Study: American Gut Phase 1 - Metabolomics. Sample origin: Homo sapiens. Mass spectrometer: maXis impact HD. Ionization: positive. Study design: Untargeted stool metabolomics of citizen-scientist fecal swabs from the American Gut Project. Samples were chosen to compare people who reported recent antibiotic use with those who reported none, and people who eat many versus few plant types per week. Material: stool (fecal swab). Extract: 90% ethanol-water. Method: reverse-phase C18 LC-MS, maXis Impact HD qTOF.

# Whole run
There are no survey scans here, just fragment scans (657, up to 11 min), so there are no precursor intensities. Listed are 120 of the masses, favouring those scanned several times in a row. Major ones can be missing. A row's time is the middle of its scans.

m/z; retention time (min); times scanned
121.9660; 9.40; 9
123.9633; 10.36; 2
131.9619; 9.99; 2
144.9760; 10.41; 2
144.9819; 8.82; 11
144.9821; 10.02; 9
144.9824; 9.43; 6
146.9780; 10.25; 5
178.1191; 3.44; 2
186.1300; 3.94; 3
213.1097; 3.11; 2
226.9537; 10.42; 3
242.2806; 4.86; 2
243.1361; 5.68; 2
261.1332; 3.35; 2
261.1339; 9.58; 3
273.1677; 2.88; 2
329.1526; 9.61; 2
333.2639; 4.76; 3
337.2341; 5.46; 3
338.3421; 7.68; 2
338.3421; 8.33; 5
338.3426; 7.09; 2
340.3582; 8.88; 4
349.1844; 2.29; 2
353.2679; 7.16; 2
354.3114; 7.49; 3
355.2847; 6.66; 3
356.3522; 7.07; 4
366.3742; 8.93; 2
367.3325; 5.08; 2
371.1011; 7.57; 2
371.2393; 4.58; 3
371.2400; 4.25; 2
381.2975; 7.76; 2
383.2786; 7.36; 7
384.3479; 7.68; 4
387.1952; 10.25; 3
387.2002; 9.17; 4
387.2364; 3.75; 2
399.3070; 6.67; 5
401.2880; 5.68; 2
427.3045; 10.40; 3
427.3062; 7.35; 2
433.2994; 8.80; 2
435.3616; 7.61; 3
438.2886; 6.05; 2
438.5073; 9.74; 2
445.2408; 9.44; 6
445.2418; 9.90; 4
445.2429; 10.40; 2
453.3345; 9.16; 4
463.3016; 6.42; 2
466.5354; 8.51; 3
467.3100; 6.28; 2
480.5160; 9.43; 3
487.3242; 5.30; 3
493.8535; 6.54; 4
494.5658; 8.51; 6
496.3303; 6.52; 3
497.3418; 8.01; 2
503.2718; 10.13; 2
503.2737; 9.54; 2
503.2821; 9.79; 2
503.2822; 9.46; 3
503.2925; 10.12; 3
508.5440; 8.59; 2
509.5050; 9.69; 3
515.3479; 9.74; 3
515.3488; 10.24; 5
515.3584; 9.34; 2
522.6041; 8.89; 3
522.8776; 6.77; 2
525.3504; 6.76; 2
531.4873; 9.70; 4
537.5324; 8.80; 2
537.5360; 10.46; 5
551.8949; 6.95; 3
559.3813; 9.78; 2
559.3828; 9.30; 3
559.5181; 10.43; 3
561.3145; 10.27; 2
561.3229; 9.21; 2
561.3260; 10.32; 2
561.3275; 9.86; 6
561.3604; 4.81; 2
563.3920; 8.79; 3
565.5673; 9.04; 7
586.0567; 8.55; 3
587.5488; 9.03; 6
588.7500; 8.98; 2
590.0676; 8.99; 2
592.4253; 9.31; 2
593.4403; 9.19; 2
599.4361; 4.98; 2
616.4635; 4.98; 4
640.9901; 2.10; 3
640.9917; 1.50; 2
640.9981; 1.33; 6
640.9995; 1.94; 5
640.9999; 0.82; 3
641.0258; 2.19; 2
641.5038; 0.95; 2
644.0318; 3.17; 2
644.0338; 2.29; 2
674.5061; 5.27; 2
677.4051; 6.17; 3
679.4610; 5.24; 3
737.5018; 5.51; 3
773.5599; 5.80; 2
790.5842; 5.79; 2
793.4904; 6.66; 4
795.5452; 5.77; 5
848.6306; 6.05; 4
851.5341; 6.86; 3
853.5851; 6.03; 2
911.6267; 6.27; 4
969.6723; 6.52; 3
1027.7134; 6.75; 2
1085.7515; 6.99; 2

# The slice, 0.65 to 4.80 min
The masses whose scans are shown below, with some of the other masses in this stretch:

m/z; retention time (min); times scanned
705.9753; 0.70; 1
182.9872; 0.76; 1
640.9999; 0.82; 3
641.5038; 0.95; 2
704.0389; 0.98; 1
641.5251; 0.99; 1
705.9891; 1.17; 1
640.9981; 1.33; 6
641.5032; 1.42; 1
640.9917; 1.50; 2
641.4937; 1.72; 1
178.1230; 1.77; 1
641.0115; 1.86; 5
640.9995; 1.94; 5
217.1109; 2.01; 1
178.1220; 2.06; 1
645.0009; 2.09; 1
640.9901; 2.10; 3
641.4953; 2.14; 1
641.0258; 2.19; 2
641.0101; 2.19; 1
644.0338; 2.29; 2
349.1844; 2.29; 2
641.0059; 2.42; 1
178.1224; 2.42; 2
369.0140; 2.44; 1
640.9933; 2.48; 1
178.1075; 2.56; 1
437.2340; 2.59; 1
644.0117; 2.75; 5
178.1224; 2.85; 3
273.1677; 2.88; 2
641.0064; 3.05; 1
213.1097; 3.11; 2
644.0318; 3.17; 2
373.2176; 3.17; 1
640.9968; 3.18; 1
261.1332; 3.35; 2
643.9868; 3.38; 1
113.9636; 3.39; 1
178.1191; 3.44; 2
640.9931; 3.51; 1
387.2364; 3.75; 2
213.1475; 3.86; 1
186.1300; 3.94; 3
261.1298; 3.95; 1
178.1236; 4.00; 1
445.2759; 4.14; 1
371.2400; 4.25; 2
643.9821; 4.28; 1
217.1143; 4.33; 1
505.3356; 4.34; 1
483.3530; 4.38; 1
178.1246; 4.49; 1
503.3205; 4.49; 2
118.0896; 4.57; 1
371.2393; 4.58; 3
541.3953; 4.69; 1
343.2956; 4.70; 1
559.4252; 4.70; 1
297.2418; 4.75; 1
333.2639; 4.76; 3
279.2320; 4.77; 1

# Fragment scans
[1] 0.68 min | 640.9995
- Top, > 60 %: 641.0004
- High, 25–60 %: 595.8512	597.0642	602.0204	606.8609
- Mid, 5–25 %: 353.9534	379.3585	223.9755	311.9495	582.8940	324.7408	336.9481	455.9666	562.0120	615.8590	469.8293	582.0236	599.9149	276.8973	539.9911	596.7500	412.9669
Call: Reads as inorganic or metal-containing ion.

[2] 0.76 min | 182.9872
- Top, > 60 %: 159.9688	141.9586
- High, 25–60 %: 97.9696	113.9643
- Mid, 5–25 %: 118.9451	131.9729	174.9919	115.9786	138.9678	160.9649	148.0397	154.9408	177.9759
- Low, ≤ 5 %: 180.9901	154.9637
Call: Reads as inorganic or metal-containing ion.

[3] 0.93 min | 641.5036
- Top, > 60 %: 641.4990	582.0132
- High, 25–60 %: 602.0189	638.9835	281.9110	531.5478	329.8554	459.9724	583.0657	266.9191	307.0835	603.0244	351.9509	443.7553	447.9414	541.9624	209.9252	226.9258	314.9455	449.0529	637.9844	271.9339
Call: Reads as inorganic or metal-containing ion.

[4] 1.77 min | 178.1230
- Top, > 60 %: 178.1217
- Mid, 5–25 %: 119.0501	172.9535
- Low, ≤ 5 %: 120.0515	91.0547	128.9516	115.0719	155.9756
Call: Neutral losses: C3H9N to 119.0501. Composition C11H16NO+; not identified further. This scan alone may not settle the call.

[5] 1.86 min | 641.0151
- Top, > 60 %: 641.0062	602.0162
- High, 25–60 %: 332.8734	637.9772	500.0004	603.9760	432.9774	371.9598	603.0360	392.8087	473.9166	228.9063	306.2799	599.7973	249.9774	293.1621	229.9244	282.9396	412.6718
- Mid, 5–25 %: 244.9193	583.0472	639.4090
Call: Reads as inorganic or metal-containing ion.

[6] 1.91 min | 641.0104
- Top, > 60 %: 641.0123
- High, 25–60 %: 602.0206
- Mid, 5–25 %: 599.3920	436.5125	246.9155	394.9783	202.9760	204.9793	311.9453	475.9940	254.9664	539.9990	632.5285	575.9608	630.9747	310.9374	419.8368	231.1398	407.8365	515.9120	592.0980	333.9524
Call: Reads as inorganic or metal-containing ion.

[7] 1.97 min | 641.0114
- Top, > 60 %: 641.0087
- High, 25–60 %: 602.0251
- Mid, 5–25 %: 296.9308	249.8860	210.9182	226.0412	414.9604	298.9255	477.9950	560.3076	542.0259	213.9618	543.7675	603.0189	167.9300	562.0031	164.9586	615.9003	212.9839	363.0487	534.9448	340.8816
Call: Reads as inorganic or metal-containing ion.

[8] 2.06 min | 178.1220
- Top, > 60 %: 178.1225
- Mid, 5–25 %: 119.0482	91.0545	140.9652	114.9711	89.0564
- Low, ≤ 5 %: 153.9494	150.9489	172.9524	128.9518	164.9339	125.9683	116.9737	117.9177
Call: Neutral losses: C3H9N to 119.0482. Tentative composition C11H16NO+.

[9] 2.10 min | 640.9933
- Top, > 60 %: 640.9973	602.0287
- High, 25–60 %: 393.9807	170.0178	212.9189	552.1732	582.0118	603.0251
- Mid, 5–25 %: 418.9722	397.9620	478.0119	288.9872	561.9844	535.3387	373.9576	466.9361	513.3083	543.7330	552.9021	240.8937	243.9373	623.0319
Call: Reads as inorganic or metal-containing ion.

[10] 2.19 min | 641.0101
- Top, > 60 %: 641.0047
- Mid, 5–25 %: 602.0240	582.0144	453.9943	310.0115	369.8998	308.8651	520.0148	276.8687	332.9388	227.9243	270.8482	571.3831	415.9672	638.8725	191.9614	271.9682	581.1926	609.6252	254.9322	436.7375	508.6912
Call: Reads as inorganic or metal-containing ion.

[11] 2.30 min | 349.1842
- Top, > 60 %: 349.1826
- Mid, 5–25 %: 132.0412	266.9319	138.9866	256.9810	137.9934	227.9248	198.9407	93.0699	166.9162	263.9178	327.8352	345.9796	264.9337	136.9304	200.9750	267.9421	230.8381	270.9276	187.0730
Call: Tentative composition C14H30NaO8+. Another ion of the same compound would help confirm this.

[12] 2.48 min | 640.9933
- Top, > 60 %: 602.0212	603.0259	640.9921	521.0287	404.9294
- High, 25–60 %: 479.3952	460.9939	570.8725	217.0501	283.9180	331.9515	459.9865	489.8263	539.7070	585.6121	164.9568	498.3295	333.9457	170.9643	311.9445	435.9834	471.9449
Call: Reads as inorganic or metal-containing ion.

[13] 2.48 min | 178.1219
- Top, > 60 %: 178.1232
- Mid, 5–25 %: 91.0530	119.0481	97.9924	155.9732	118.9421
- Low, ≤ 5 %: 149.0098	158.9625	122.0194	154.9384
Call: Neutral losses: C3H9N to 119.0481. Assigned product ions: 119.0481 C8H7O+, 91.0530 C7H7+. Tentative composition C11H16NO+.

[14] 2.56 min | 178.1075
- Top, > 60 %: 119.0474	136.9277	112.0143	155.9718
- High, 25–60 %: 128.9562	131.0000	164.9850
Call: Tentative composition C7H16NO4+.

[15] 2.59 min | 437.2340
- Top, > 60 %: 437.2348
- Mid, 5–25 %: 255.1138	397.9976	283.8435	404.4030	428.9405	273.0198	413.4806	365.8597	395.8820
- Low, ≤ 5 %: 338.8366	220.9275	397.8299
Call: Tentative composition C18H38NaO10+. Another ion of the same compound would help confirm this.

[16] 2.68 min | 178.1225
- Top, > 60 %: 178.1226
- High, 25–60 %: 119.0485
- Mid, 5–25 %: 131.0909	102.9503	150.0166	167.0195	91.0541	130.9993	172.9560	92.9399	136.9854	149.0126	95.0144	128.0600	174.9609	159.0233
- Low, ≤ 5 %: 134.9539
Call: Neutral losses: C3H9N to 119.0485. Fragments: 119.0485 C8H7O+, 91.0541 C7H7+. Composition C11H16NO+; not identified further.

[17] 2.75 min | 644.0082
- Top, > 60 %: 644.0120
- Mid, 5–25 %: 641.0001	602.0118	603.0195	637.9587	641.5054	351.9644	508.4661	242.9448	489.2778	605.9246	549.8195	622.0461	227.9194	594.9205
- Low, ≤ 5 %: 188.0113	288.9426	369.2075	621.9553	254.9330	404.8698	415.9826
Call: Reads as inorganic or metal-containing ion.

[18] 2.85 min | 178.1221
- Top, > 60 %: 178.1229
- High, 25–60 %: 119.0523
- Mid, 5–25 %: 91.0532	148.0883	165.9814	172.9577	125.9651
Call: Composition C11H16NO+; not identified further. This scan alone may not settle the call.

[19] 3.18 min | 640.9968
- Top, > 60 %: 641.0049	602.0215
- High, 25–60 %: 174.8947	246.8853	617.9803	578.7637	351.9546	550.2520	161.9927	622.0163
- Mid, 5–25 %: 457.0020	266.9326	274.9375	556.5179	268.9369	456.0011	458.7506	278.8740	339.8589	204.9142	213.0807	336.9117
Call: Reads as inorganic or metal-containing ion.

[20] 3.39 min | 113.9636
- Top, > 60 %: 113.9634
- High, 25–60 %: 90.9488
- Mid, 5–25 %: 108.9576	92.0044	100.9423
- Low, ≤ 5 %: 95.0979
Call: Reads as inorganic or metal-containing ion.

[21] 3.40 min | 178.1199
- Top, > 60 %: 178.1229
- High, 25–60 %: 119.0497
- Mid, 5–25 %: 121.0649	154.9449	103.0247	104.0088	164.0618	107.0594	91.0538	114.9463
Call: By mass alone: 107.0594 C6H7N2+.

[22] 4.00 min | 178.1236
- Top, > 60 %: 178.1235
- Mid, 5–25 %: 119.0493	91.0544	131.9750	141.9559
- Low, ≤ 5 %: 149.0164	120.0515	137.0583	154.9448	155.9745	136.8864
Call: Neutral losses: C3H9N to 119.0493. By mass alone: 91.0544 C7H7+. Often a marker: 91.0544 (benzyl or tropylium); isomers are possible.

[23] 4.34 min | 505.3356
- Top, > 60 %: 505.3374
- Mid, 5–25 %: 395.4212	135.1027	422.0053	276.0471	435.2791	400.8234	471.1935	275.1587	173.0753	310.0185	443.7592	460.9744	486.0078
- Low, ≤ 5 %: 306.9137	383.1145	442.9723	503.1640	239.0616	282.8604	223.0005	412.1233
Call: Tentative composition C24H50NaO9+. Another ion of the same compound would help confirm this.

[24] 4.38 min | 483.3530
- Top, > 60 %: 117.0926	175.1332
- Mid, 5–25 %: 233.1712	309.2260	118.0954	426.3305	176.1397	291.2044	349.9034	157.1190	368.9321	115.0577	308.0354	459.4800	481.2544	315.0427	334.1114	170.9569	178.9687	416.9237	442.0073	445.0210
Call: Fragment formulas: 309.2260 C15H33O6+, 175.1332 C9H19O3+. Composition C24H51O9+; not identified further. Some main peaks are unassigned, so the spectrum may be mixed.

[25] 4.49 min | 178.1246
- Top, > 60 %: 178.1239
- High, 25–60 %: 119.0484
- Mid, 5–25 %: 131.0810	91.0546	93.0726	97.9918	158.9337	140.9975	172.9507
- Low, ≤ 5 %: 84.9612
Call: By mass alone: 91.0546 C7H7+. Often a marker: 91.0546 (benzyl or tropylium); isomers are possible.

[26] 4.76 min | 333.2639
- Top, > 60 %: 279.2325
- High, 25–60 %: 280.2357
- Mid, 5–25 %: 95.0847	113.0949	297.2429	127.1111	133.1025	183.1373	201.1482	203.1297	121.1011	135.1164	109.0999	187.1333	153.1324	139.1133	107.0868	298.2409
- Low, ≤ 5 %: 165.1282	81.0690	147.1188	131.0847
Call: Assigned product ions: 279.2325 C18H31O2+, 113.0949 C7H13O+, 95.0847 C7H11+. C18H37O5+; most likely C18H36O5 as [M+H]+. No structure assigned. Class: Fatty Acyls.
Ranked candidates for C18H36O5 [M+H]+:
  10,11,12-trihydroxyoctadecanoic acid, CCCCCCC(O)C(O)C(O)CCCCCCCCC(=O)O 0.09
  9,11,12-trihydroxyoctadecanoic acid, CCCCCCC(O)C(O)CC(O)CCCCCCCC(=O)O 0.04
  9,10,12-trihydroxyoctadecanoic acid, CCCCCCC(O)CC(O)C(O)CCCCCCCC(=O)O 0.04
  Isophloionolic acid, O=C(O)CCCCCCCC(O)C(O)CCCCCCCCO 0.03
  none of these 0.80

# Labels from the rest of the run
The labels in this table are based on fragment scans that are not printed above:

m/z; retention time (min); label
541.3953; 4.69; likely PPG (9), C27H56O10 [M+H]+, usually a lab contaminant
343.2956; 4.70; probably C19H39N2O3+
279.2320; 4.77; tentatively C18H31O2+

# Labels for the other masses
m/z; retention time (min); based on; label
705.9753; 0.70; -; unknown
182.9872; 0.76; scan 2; probably an inorganic or metal-containing ion
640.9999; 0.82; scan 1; probably an inorganic or metal-containing ion
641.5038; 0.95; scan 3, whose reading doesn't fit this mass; unknown
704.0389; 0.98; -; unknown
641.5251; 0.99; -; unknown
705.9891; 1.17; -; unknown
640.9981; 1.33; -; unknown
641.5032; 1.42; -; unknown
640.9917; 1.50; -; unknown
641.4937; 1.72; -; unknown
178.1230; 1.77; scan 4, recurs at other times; probably C11H16NO+ (perhaps background, or a peak's tail)
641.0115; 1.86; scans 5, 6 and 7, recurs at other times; probably an inorganic or metal-containing ion (perhaps background, or a peak's tail)
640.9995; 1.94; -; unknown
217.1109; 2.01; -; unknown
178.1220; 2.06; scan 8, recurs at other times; tentatively C11H16NO+ (perhaps background, or a peak's tail)
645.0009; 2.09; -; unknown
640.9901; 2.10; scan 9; probably an inorganic or metal-containing ion
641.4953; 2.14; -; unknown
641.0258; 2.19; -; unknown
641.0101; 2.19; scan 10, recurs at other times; probably an inorganic or metal-containing ion (perhaps background, or a peak's tail)
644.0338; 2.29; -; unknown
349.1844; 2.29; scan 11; tentatively C14H30NaO8+
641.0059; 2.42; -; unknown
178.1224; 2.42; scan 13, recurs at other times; tentatively C11H16NO+ (perhaps background, or a peak's tail)
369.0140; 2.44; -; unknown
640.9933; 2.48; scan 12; probably an inorganic or metal-containing ion
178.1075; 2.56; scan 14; tentatively C7H16NO4+
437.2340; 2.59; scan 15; tentatively C18H38NaO10+
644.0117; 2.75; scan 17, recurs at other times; probably an inorganic or metal-containing ion (perhaps background, or a peak's tail)
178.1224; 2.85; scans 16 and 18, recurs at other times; probably C11H16NO+ (perhaps background, or a peak's tail)
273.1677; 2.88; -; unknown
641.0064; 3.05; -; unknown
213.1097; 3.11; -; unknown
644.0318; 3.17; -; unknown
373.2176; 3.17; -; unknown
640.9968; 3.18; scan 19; probably an inorganic or metal-containing ion
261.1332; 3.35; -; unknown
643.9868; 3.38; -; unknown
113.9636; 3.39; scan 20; probably an inorganic or metal-containing ion
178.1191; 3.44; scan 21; unknown
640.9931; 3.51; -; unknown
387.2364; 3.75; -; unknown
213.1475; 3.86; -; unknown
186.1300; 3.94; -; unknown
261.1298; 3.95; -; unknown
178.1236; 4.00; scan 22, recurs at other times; unknown (perhaps background, or a peak's tail)
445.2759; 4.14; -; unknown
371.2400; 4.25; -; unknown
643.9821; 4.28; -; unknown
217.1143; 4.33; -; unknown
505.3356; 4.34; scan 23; tentatively C24H50NaO9+
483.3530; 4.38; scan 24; probably C24H51O9+ (the spectrum may be mixed)
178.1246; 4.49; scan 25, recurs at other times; unknown (perhaps background, or a peak's tail)
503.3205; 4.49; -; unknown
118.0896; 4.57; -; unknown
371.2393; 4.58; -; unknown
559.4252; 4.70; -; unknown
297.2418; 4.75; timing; probably [M+H-2H2O]+ of the molecule that gives 333.2639 (C18H36O5)
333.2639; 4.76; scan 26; probably C18H36O5 [M+H]+

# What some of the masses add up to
- At 4.76 min, 2 masses probably come from one molecule, C18H36O5: 333.2639 [M+H]+ and 297.2418 [M+H-2H2O]+.